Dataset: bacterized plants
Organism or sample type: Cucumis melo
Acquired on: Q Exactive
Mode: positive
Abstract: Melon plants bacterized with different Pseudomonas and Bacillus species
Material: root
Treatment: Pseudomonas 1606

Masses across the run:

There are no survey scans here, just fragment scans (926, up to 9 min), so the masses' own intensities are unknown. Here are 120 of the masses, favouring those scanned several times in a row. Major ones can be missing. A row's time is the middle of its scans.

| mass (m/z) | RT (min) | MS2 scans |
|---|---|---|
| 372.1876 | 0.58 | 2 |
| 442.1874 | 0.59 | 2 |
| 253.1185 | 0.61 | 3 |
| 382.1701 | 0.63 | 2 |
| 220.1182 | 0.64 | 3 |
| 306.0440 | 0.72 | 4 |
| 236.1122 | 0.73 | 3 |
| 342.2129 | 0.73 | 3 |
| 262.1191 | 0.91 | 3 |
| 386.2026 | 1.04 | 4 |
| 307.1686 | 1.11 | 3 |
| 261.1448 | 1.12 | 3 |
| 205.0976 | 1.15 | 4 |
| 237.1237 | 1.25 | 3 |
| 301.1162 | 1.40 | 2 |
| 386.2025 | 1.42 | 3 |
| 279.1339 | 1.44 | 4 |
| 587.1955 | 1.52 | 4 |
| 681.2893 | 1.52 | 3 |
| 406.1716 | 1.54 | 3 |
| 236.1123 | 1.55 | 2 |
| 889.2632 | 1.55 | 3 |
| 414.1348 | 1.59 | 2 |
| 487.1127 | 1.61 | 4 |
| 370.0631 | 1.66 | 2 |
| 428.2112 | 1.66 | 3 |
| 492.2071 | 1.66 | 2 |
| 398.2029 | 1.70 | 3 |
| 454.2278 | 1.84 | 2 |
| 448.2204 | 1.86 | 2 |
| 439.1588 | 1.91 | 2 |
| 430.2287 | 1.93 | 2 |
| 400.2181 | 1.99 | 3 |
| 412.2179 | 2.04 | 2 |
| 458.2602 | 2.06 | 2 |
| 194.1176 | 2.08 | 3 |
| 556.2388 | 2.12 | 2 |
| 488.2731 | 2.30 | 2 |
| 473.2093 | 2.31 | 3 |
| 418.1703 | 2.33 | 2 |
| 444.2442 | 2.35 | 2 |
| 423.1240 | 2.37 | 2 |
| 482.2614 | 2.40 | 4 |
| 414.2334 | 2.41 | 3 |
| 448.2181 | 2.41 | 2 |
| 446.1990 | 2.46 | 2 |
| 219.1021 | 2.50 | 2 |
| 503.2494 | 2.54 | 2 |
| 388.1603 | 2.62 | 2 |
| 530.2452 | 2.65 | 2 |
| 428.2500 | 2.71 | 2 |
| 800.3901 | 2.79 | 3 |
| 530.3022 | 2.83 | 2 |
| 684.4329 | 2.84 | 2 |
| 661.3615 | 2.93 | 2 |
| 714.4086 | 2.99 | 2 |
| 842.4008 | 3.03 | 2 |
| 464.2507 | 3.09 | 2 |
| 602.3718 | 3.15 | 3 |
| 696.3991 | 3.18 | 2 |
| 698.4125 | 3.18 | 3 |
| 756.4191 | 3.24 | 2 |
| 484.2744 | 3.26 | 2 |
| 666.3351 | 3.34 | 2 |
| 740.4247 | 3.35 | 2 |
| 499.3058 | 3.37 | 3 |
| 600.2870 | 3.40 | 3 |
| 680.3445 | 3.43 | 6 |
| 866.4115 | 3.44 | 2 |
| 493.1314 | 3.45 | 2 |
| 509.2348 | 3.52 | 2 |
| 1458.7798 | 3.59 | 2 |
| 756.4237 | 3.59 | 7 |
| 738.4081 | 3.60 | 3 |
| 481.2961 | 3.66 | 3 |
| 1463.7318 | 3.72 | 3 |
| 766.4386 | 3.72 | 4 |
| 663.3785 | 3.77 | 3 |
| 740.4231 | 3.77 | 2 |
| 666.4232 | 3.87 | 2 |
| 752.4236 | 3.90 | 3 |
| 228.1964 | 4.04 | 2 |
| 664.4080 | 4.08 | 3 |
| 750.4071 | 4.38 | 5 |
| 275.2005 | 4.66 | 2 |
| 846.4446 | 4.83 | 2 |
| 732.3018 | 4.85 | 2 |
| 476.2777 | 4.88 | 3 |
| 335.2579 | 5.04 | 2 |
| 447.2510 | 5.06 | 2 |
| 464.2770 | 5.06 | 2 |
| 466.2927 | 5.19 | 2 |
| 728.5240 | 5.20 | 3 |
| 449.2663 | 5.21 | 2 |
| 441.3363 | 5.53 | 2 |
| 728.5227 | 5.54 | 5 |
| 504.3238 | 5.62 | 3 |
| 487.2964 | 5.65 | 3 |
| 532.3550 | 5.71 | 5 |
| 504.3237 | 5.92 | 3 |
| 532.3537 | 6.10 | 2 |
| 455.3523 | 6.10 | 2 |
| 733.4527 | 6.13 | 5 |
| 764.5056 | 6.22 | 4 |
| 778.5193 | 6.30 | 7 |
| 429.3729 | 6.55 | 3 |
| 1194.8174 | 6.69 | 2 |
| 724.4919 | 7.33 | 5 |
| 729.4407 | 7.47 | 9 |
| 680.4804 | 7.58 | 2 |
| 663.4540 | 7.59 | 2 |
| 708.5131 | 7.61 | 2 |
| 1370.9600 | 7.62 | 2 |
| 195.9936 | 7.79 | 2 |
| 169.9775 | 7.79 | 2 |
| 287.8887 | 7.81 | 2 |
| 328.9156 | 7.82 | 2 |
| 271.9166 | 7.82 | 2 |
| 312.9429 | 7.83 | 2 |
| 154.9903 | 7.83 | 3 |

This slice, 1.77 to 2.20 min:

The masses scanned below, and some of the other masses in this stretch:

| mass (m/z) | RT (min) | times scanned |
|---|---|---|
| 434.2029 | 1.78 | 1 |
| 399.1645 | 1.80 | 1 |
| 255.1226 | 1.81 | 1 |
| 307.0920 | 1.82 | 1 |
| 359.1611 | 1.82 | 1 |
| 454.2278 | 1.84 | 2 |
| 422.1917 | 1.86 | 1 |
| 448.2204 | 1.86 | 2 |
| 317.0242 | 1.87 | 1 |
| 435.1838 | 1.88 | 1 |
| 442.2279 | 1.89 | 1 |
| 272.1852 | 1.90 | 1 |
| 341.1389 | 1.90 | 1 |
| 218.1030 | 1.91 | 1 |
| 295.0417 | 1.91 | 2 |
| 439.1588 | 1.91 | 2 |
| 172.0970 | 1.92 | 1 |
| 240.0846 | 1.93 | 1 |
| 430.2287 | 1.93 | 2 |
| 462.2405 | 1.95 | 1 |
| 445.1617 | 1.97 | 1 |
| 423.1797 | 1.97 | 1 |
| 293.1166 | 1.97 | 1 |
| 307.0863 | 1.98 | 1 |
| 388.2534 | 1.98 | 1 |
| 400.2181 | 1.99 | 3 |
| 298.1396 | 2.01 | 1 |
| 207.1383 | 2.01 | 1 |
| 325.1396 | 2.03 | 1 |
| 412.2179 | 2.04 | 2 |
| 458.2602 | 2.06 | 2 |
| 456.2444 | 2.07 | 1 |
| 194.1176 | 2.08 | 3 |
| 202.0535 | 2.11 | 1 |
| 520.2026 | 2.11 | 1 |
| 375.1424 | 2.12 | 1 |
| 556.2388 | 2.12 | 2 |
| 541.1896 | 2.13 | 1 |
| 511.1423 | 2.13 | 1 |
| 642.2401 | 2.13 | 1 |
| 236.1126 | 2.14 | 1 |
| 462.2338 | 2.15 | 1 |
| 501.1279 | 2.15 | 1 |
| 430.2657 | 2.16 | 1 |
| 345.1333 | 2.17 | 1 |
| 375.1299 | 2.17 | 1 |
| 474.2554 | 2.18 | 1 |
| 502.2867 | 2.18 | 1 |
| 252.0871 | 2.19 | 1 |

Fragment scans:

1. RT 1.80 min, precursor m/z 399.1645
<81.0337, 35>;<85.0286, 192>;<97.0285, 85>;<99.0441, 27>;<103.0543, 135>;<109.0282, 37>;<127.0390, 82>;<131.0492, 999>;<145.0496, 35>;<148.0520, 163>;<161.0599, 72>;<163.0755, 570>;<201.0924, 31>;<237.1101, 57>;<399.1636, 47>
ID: [M+H-H2O]+ of C19H28O10; a weak lead is COc1cc(C=CCO)ccc1OC(CO)COC1OC(CO)C(O)C(O)C1O or something close to it.
Annotated peaks:
  m/z 399.1636 C19H27O9+ (precursor)
  m/z 163.0755 C10H11O2+
  m/z 161.0599 C10H9O2+
  m/z 148.0520 C9H8O2+•
  m/z 131.0492 C9H7O+
  m/z 127.0390 C6H7O3+
  m/z 103.0543 C8H7+
  m/z 97.0285 C5H5O2+
  m/z 85.0286 C4H5O2+
Candidates for C19H28O10 [M+H-H2O]+, with the chance of each:
  COc1cc(C=CCO)ccc1OC(CO)COC1OC(CO)C(O)C(O)C1O (0.14)
  COc1cc(C=CCOC(CO)COC2OC(CO)C(O)C(O)C2O)ccc1O (0.04)
  other (0.82)

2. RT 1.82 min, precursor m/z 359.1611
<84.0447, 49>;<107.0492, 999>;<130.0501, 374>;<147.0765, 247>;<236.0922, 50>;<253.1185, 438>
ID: C19H23N2O5+; most likely C19H22N2O5 as [M+H]+. No structure assigned. Class: Carboxylic acids and derivatives.
Annotated peaks:
  m/z 253.1185 C12H17N2O4+
  m/z 236.0922 C12H14NO4+
  m/z 147.0765 C5H11N2O3+
  m/z 130.0501 C5H8NO3+
  m/z 107.0492 C7H7O+
  m/z 84.0447 C4H6NO+

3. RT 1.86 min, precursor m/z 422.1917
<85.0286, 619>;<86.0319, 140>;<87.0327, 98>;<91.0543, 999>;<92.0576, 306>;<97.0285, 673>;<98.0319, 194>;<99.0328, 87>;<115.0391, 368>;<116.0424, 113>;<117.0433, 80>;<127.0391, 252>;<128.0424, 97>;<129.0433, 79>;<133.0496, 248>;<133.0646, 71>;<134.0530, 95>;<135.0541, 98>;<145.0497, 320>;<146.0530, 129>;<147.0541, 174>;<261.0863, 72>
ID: By mass alone: 115.0391 C5H7O3+, 91.0543 C7H7+, 85.0286 C4H5O2+. Commonly read as 91.0543 (benzyl or tropylium), though other structures fit.

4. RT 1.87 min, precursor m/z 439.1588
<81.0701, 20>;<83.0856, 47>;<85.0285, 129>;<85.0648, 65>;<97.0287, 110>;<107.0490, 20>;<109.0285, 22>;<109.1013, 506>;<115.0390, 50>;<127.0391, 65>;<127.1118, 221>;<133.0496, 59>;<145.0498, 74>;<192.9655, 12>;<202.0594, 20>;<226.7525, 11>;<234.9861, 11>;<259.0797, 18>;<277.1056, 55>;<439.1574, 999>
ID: C19H28NaO10+; most likely C19H28O10 as [M+Na]+. No structure assigned. Another ion of the same compound would help confirm this.
Annotated peaks:
  m/z 439.1574 C19H28NaO10+ (precursor)
  m/z 277.1056 C13H18NaO5+
  m/z 145.0498 C6H9O4+
  m/z 133.0496 C5H9O4+
  m/z 127.1118 C8H15O+
  m/z 127.0391 C6H7O3+
  m/z 115.0390 C5H7O3+
  m/z 109.1013 C8H13+
  m/z 109.0285 C6H5O2+
  m/z 97.0287 C5H5O2+
  m/z 85.0648 C5H9O+
  m/z 85.0285 C4H5O2+
  m/z 83.0856 C6H11+
  m/z 81.0701 C6H9+

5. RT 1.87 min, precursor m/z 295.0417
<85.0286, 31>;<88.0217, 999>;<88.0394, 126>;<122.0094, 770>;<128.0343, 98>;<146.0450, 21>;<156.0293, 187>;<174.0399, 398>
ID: Tentative composition C9H15N2O5S2+. Another ion of the same compound would help confirm this.
Annotated peaks:
  m/z 156.0293 C6H6NO4+
  m/z 128.0343 C5H6NO3+
  m/z 88.0394 C3H6NO2+
  m/z 88.0217 C3H6NS+

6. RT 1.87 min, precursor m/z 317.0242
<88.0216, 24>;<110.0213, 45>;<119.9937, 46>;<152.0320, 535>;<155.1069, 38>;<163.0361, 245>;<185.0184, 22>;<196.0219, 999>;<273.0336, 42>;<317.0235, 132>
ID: Tentative composition C9H14N2NaO5S2+. Class: Carboxylic acids and derivatives.
Annotated peaks:
  m/z 317.0235 C9H14N2NaO5S2+ (precursor)
  m/z 273.0336 C8H14N2NaO3S2+
  m/z 152.0320 C5H7NNaO3+
  m/z 110.0213 C3H5NNaO2+

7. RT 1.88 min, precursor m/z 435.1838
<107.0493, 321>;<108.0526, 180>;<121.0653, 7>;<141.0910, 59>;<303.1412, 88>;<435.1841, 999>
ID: C17H32NaO11+; most likely C17H32O11 as [M+Na]+. No structure assigned. Another ion of the same compound would help confirm this.
Annotated peaks:
  m/z 435.1841 C17H32NaO11+ (precursor)
  m/z 303.1412 C12H24NaO7+
  m/z 141.0910 C8H13O2+
  m/z 107.0493 C7H7O+

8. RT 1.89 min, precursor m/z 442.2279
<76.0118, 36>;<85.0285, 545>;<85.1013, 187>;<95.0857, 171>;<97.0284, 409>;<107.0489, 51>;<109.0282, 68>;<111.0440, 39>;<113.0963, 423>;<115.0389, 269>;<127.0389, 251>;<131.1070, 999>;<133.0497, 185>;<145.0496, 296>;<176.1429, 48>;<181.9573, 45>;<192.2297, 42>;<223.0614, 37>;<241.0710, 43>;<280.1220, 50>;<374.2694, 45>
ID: C18H36NO11+; most likely C18H32O11 as [M+NH4]+. No structure assigned. Class: Fatty Acyls.
Annotated peaks:
  m/z 241.0710 C11H13O6+
  m/z 176.1429 C12H18N+
  m/z 145.0496 C6H9O4+
  m/z 133.0497 C5H9O4+
  m/z 131.1070 C7H15O2+
  m/z 127.0389 C6H7O3+
  m/z 115.0389 C5H7O3+
  m/z 113.0963 C7H13O+
  m/z 109.0282 C6H5O2+
  m/z 107.0489 C7H7O+
  m/z 97.0284 C5H5O2+
  m/z 95.0857 C7H11+
  m/z 85.1013 C6H13+
  m/z 85.0285 C4H5O2+

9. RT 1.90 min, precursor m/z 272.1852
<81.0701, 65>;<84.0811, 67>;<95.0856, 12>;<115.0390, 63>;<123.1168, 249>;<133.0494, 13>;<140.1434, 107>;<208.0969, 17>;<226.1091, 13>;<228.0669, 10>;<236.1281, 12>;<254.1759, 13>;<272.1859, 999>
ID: [M+H]+ of C14H25NO4; a weak lead is COC(=O)CCC(=O)OC1CC(C)(C)NC(C)(C)C1 or something close to it.
Annotated peaks:
  m/z 272.1859 C14H26NO4+ (precursor)
  m/z 254.1759 C14H24NO3+
  m/z 140.1434 C9H18N+
  m/z 133.0494 C5H9O4+
  m/z 123.1168 C9H15+
  m/z 115.0390 C5H7O3+
  m/z 95.0856 C7H11+
  m/z 84.0811 C5H10N+
  m/z 81.0701 C6H9+
Candidates for C14H25NO4 [M+H]+, with the chance of each:
  COC(=O)CCC(=O)OC1CC(C)(C)NC(C)(C)C1 (0.38)
  CC1(C)CC(OC(=O)CCCC(=O)O)CC(C)(C)N1 (0.37)
  other (0.25)

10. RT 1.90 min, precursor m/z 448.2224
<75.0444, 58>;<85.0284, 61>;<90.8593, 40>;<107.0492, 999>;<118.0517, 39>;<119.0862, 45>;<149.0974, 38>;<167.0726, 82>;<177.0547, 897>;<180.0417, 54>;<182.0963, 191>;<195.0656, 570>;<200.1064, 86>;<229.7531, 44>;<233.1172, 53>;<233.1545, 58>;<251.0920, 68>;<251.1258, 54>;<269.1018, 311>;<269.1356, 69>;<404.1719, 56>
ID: By mass alone: 85.0284 C4H5O2+, 75.0444 C3H7O2+.

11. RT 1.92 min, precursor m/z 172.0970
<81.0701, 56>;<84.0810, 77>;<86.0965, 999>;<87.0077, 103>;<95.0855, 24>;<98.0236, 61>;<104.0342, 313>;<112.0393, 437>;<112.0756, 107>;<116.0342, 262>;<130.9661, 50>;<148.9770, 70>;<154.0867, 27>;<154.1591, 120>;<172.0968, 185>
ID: Composition C8H14NO3+; not identified further. Possibly formed in the source.
Annotated peaks:
  m/z 172.0968 C8H14NO3+ (precursor)
  m/z 116.0342 C4H6NO3+
  m/z 112.0756 C6H10NO+
  m/z 112.0393 C5H6NO2+
  m/z 104.0342 C3H6NO3+
  m/z 98.0236 C4H4NO2+
  m/z 87.0077 C3H3O3+
  m/z 86.0965 C5H12N+
  m/z 84.0810 C5H10N+
  m/z 81.0701 C6H9+

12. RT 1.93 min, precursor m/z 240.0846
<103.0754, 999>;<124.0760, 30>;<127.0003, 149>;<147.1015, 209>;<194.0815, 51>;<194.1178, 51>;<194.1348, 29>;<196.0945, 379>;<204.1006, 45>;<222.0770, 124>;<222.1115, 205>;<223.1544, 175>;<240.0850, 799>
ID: C9H15NNaO5+; most likely C9H15NO5 as [M+Na]+. No structure assigned.
Annotated peaks:
  m/z 240.0850 C9H15NNaO5+ (precursor)
  m/z 196.0945 C8H15NNaO3+
  m/z 147.1015 C7H15O3+
  m/z 127.0003 C3H4NaO4+
  m/z 103.0754 C5H11O2+
Candidates for C9H15NO5 [M+Na]+, with the chance of each:
  2-[(2-carboxyacetyl)amino]-3-methylpentanoic acid, CCC(C)C(NC(=O)CC(=O)O)C(=O)O (in silico) (0.14)
  2-[(2-carboxyacetyl)amino]-4-methylpentanoic acid, CC(C)CC(NC(=O)CC(=O)O)C(=O)O (in silico) (0.04)
  other (0.82)

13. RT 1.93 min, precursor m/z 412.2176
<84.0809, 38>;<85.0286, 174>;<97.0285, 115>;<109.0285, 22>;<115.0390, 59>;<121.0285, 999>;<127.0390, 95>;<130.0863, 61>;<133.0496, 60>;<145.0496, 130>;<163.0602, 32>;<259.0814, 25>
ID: [M+NH4]+ of C17H30O10; a weak lead is 3-Hexenylvicianoside, CCC=CCCOC1OC(COC2OCC(O)C(O)C2O)C(O)C(O)C1O or something close to it.
Annotated peaks:
  m/z 145.0496 C6H9O4+
  m/z 133.0496 C5H9O4+
  m/z 127.0390 C6H7O3+
  m/z 121.0285 C7H5O2+
  m/z 115.0390 C5H7O3+
  m/z 97.0285 C5H5O2+
  m/z 85.0286 C4H5O2+

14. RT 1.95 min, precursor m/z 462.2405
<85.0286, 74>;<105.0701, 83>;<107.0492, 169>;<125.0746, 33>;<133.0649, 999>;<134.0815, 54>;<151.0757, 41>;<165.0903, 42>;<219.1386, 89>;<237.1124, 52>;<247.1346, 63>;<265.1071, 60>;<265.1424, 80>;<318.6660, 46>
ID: Candidate ion formulas, none certain: C25H37NO5P+, score 0.28; C27H32N3O4+, score 0.11. By mass alone: 134.0815 C5H12NO3+, 105.0701 C8H9+, 85.0286 C4H5O2+.

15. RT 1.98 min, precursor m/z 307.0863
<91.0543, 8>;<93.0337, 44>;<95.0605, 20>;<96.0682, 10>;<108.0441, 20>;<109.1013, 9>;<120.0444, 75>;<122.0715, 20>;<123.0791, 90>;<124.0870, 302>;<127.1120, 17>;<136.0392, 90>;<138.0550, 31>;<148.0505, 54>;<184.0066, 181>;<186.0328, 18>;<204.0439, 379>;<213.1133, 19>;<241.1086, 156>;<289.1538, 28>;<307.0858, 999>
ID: [M+H]+ of C13H14N4O3S, probably Cc1cc(C)nc(NS(=O)(=O)c2ccc(NC=O)cc2)n1. Class: Benzene and substituted derivatives.
Annotated peaks:
  m/z 307.0858 C13H15N4O3S+ (precursor)
  m/z 241.1086 C13H13N4O+
  m/z 213.1133 C12H13N4+
  m/z 204.0439 C6H10N3O3S+
  m/z 186.0328 C6H8N3O2S+ (piece *S(=O)(=O)Nc1nc(C)cc(C)n1)
  m/z 184.0066 C7H6NO3S+ (piece *S(=O)(=O)c1ccc(NC=O)cc1)
  m/z 148.0505 C7H6N3O+
  m/z 138.0550 C7H8NO2+
  m/z 136.0392 C7H6NO2+
  m/z 124.0870 C6H10N3+ (piece *Nc1nc(C)cc(C)n1)
  m/z 123.0791 C6H9N3+•
  m/z 122.0715 C6H8N3+ (piece *Nc1nc(C)cc(C)n1)
  m/z 120.0444 C7H6NO+ (piece *c1ccc(NC=O)cc1)
  m/z 108.0441 C6H6NO+
  m/z 95.0605 C5H7N2+
  m/z 93.0337 C6H5O+
Candidates for C13H14N4O3S [M+H]+, with the chance of each:
  Cc1cc(C)nc(NS(=O)(=O)c2ccc(NC=O)cc2)n1 (0.73)
  other (0.27)

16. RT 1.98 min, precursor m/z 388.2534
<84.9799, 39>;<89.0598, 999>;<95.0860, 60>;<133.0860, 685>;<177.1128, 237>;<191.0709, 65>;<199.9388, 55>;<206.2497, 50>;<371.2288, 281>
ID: [M+NH4]+ of C16H34O9, probably Octaethylene glycol, OCCOCCOCCOCCOCCOCCOCCOCCO. Class: Organooxygen compounds.
Annotated peaks:
  m/z 371.2288 C16H35O9+
  m/z 191.0709 C11H11O3+
  m/z 177.1128 C8H17O4+ (piece *CCOCCOCCOCCO)
  m/z 133.0860 C6H13O3+ (piece *CCOCCOCCO)
  m/z 95.0860 C7H11+
  m/z 89.0598 C4H9O2+ (piece *CCOCCO)
Candidates for C16H34O9 [M+NH4]+, with the chance of each:
  Octaethylene glycol, OCCOCCOCCOCCOCCOCCOCCOCCO (0.90)
  other (0.10)

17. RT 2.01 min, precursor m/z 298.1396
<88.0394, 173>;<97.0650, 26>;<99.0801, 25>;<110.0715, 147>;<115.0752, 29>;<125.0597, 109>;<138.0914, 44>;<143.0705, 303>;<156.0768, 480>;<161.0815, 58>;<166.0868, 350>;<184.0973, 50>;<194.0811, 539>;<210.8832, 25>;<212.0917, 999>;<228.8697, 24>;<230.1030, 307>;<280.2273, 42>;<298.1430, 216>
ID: Candidate ion formulas, none certain: C13H20N3O5+, score 0.62. If right, neutral C13H19N3O5, [M+H]+. Assuming C13H20N3O5+: assigned product ions: 230.1030 C10H16NO5+, 212.0917 C10H14NO4+, 194.0811 C10H12NO3+, 184.0973 C9H14NO3+, 166.0868 C9H12NO2+, 161.0815 C7H13O4+, 156.0768 C6H10N3O2+, 143.0705 C7H11O3+, 138.0914 C8H12NO+, 125.0597 C7H9O2+, 110.0715 C5H8N3+, 88.0394 C3H6NO2+.

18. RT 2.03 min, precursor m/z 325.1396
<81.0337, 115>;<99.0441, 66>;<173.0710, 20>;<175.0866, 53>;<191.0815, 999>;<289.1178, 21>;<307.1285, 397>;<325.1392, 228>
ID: [M+H]+ of C15H20N2O6, probably Quinoxalinedione + 2Methyl +, Cc1cc2[nH]c(=O)c(=O)n(CC(O)C(O)C(O)CO)c2cc1C.
Annotated peaks:
  m/z 325.1392 C15H21N2O6+ (precursor)
  m/z 307.1285 C15H19N2O5+
  m/z 191.0815 C10H11N2O2+ (piece *n1c(=O)c(=O)[nH]c2cc(C)c(C)cc21)
  m/z 175.0866 C10H11N2O+
  m/z 99.0441 C5H7O2+
  m/z 81.0337 C5H5O+
Candidates for C15H20N2O6 [M+H]+, with the chance of each:
  Quinoxalinedione + 2Methyl +, Cc1cc2[nH]c(=O)c(=O)n(CC(O)C(O)C(O)CO)c2cc1C (0.84)
  other (0.16)

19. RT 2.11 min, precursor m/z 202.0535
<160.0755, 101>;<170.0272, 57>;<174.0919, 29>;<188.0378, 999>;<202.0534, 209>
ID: C8H12NO3S+; most likely C8H11NO3S as [M+H]+. No structure assigned. Class: Azoles.
Annotated peaks:
  m/z 202.0534 C8H12NO3S+ (precursor)
  m/z 188.0378 C7H10NO3S+
  m/z 170.0272 C7H8NO2S+

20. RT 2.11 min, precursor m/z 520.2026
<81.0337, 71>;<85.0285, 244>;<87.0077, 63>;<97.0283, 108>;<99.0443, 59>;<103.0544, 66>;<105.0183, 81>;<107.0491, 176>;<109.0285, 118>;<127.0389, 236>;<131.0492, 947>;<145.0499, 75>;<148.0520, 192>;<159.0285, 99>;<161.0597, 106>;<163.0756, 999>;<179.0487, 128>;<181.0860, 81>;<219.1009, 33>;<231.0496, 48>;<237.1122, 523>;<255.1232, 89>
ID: C22H34NO13+; most likely C22H30O13 as [M+NH4]+. No structure assigned.
Annotated peaks:
  m/z 255.1232 C13H19O5+
  m/z 237.1122 C13H17O4+
  m/z 231.0496 C9H11O7+
  m/z 181.0860 C10H13O3+
  m/z 179.0487 C13H7O+
  m/z 163.0756 C10H11O2+
  m/z 161.0597 C10H9O2+
  m/z 159.0285 C6H7O5+
  m/z 148.0520 C9H8O2+•
  m/z 145.0499 C6H9O4+
  m/z 131.0492 C9H7O+
  m/z 127.0389 C6H7O3+
  m/z 109.0285 C6H5O2+
  m/z 107.0491 C7H7O+
  m/z 105.0183 C3H5O4+
  m/z 103.0544 C8H7+
  m/z 99.0443 C5H7O2+
  m/z 97.0283 C5H5O2+
  m/z 87.0077 C3H3O3+
  m/z 85.0285 C4H5O2+
  m/z 81.0337 C5H5O+
Candidates for C22H30O13 [M+NH4]+, with the chance of each:
  COc1cc(C=CCO)ccc1OC(CO)COC1OC(COC(=O)CC(=O)O)C(O)C(O)C1O (in silico) (0.15)
  other (0.85)

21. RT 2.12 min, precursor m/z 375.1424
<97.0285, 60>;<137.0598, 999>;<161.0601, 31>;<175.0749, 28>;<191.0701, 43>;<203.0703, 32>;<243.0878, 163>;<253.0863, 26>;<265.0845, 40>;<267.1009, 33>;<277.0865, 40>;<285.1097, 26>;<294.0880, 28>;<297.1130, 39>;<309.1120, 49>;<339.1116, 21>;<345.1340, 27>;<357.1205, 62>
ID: Tentative composition C20H23O7+. This scan alone may not settle the call.
Annotated peaks:
  m/z 309.1120 C19H17O4+
  m/z 277.0865 C18H13O3+
  m/z 243.0878 C11H15O6+
  m/z 191.0701 C11H11O3+
  m/z 137.0598 C8H9O2+
  m/z 97.0285 C5H5O2+

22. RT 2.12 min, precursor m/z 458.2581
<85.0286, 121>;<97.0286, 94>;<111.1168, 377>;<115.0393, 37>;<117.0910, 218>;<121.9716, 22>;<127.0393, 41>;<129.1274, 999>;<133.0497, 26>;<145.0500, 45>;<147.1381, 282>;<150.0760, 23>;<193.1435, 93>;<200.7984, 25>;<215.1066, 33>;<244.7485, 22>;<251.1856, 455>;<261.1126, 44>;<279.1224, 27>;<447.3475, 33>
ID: C19H40NO11+; most likely C19H36O11 as [M+NH4]+. No structure assigned. Class: Fatty Acyls. This scan alone may not settle the call.
Annotated peaks:
  m/z 251.1856 C12H27O5+
  m/z 193.1435 C9H21O4+
  m/z 147.1381 C8H19O2+
  m/z 145.0500 C6H9O4+
  m/z 129.1274 C8H17O+
  m/z 127.0393 C6H7O3+
  m/z 117.0910 C6H13O2+
  m/z 111.1168 C8H15+
  m/z 97.0286 C5H5O2+
  m/z 85.0286 C4H5O2+
Candidates for C19H36O11 [M+NH4]+, with the chance of each:
  CCCCCCCOC1OC(CO)C(OC2OC(CO)C(O)C(O)C2O)C(O)C1O (0.26)
  CCCCCCCOC1OC(COC2OC(CO)C(O)C(O)C2O)C(O)C(O)C1O (in silico) (0.05)
  other (0.69)

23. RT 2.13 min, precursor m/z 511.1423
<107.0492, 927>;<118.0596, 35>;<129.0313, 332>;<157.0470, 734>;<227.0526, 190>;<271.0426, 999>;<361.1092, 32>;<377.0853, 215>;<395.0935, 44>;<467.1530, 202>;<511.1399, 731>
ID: C21H28NaO13+; most likely C21H28O13 as [M+Na]+. No structure assigned.
Annotated peaks:
  m/z 511.1399 C21H28NaO13+ (precursor)
  m/z 467.1530 C20H28NaO11+
  m/z 395.0935 C16H20NaO10+
  m/z 271.0426 C9H12NaO8+
  m/z 227.0526 C8H12NaO6+
  m/z 157.0470 C5H10NaO4+
  m/z 129.0313 C7H6NaO+
  m/z 107.0492 C7H7O+

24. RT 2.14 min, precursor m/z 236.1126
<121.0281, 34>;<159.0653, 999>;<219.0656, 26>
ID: Composition C9H18NO6+; not identified further. This scan alone may not settle the call.
Annotated peaks:
  m/z 159.0653 C7H11O4+
Candidates for C9H14O6 [M+NH4]+, with the chance of each:
  triacetin, CC(=O)OCC(COC(C)=O)OC(C)=O (0.31)
  other (0.69)

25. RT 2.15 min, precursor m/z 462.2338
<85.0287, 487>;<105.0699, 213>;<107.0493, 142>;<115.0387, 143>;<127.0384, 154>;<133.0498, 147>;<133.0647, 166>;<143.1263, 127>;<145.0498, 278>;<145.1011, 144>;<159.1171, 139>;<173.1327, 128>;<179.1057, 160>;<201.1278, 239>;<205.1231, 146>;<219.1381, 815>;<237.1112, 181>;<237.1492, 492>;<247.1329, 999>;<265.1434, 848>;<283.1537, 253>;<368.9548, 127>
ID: C21H36NO10+; most likely C21H32O10 as [M+NH4]+. No structure assigned.
Annotated peaks:
  m/z 283.1537 C15H23O5+
  m/z 265.1434 C15H21O4+
  m/z 247.1329 C15H19O3+
  m/z 237.1492 C14H21O3+
  m/z 237.1112 C13H17O4+
  m/z 219.1381 C14H19O2+
  m/z 205.1231 C13H17O2+
  m/z 201.1278 C14H17O+
  m/z 179.1057 C11H15O2+
  m/z 173.1327 C13H17+
  m/z 159.1171 C12H15+
  m/z 145.1011 C11H13+
  m/z 145.0498 C6H9O4+
  m/z 133.0647 C9H9O+
  m/z 133.0498 C5H9O4+
  m/z 127.0384 C6H7O3+
  m/z 115.0387 C5H7O3+
  m/z 107.0493 C7H7O+
  m/z 105.0699 C8H9+
  m/z 85.0287 C4H5O2+
Candidates for C21H32O10 [M+NH4]+, with the chance of each:
  Cynaroside A, C=C1CCC2C(OC(=O)C2(O)CO)C2C1CC(OC1OC(CO)C(O)C(O)C1O)C2C (0.16)
  CC1C(=O)CC23CC(=O)OC2(CC(O)C3C)C1(C)COC1OC(CO)C(O)C(O)C1O (0.03)
  other (0.81)

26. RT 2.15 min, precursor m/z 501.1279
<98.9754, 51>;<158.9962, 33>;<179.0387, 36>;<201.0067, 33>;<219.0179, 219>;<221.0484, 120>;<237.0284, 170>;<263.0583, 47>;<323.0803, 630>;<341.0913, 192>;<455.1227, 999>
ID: Candidate ion formulas, none certain: C19H25N4O10S+, score 0.11. Mass differences fit CH2O2 to 455.1227.

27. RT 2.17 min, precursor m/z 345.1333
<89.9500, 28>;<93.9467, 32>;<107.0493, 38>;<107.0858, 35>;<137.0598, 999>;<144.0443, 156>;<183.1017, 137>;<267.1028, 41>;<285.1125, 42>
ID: Tentative composition C19H21O6+.
Annotated peaks:
  m/z 285.1125 C17H17O4+
  m/z 267.1028 C17H15O3+
  m/z 183.1017 C10H15O3+
  m/z 137.0598 C8H9O2+
Candidates for C19H20O6 [M+H]+, with the chance of each:
  COc1cc(O)ccc1CC1COc2cc(OC)c(C)c(O)c2C1=O (0.18)
  COc1cc(O)ccc1CC1COc2c(C)c(O)c(C)c(O)c2C1=O (0.09)
  COc1cc(CC2COc3c(ccc(OC)c3OC)C2=O)ccc1O (0.07)
  COc1cc(CC2COc3c(C)c(O)c(C)c(O)c3C2=O)ccc1O (0.05)
  COc1ccc(CC2COc3cc(OC)c(C)c(O)c3C2=O)cc1O (0.05)
  other (0.56)

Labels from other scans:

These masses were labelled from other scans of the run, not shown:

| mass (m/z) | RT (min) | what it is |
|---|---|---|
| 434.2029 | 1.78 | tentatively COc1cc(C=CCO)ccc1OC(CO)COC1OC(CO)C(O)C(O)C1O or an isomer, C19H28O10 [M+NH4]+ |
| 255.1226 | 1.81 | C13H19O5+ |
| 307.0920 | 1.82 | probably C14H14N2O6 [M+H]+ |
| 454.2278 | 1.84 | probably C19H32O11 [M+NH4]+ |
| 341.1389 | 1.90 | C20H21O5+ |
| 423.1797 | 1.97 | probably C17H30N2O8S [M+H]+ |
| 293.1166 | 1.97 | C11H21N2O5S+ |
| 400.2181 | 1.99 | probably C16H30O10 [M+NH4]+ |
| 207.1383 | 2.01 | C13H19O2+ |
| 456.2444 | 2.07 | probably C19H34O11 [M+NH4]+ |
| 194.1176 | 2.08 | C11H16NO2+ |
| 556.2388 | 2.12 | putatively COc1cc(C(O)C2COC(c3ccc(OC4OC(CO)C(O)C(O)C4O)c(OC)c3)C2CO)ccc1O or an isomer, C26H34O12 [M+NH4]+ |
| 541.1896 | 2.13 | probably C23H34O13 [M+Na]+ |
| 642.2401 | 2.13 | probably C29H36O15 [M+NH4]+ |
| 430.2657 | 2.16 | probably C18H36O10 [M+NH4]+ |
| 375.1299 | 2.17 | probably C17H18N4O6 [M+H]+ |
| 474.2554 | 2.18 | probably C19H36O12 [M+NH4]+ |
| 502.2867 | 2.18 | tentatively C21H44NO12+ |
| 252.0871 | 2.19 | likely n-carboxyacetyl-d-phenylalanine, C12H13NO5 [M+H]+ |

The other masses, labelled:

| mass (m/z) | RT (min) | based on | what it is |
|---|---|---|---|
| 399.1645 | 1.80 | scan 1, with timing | probably [M+H-H2O]+ of the molecule that gives 434.2029 (tentatively COc1cc(C=CCO)ccc1OC(CO)COC1OC(CO)C(O)C(O)C1O or an isomer) |
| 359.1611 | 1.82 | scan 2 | probably C19H22N2O5 [M+H]+ |
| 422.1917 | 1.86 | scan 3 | not assigned |
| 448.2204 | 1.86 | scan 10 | not assigned |
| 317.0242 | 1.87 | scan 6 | tentatively C9H14N2NaO5S2+ |
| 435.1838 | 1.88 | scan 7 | probably C17H32O11 [M+Na]+ |
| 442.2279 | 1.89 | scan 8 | probably C18H32O11 [M+NH4]+ |
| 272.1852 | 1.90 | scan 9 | tentatively COC(=O)CCC(=O)OC1CC(C)(C)NC(C)(C)C1 or an isomer, C14H25NO4 [M+H]+, usually a lab contaminant |
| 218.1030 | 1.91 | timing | probably [M+H]+ of the molecule that gives 240.0846 (C9H15NO5) |
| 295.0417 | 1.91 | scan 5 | tentatively C9H15N2O5S2+ |
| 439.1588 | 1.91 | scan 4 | probably C19H28O10 [M+Na]+ |
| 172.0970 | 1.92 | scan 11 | C8H14NO3+ |
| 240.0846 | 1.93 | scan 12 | probably C9H15NO5 [M+Na]+ |
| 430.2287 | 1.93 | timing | probably [M+NH4]+ of the molecule that gives 435.1838 (C17H32O11) |
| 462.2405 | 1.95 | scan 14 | not assigned |
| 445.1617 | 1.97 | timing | probably [M+Na]+ of the molecule that gives 423.1797 (C17H30N2O8S) |
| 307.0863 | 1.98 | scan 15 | likely Cc1cc(C)nc(NS(=O)(=O)c2ccc(NC=O)cc2)n1, C13H14N4O3S [M+H]+ |
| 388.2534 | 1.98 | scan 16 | likely Octaethylene glycol, C16H34O9 [M+NH4]+, usually a lab contaminant |
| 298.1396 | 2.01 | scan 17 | not assigned |
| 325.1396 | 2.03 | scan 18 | likely Quinoxalinedione + 2Methyl +, C15H20N2O6 [M+H]+ |
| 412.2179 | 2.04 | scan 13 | tentatively 3-Hexenylvicianoside or an isomer, C17H30O10 [M+NH4]+ |
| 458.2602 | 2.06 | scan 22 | probably C19H36O11 [M+NH4]+ |
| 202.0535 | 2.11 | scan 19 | probably C8H11NO3S [M+H]+ |
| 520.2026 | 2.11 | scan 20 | probably C22H30O13 [M+NH4]+ |
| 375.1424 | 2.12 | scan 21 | tentatively C20H23O7+ |
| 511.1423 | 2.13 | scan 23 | probably C21H28O13 [M+Na]+ |
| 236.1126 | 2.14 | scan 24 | probably C9H18NO6+ |
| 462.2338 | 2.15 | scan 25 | probably C21H32O10 [M+NH4]+ |
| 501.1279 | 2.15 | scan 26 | not assigned |
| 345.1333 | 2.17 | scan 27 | tentatively C19H21O6+ |

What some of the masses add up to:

- At 1.78 min, 2 masses probably come from one molecule, tentatively COc1cc(C=CCO)ccc1OC(CO)COC1OC(CO)C(O)C(O)C1O or an isomer (C19H28O10): 434.2029 [M+NH4]+ and 399.1645 [M+H-H2O]+.
- At 1.88 min, 2 masses probably come from one molecule, C17H32O11: 435.1838 [M+Na]+ and 430.2287 [M+NH4]+.
- At 1.93 min, 2 masses probably come from one molecule, C9H15NO5: 240.0846 [M+Na]+ and 218.1030 [M+H]+.
- At 1.97 min, 2 masses probably come from one molecule, C17H30N2O8S: 423.1797 [M+H]+ and 445.1617 [M+Na]+.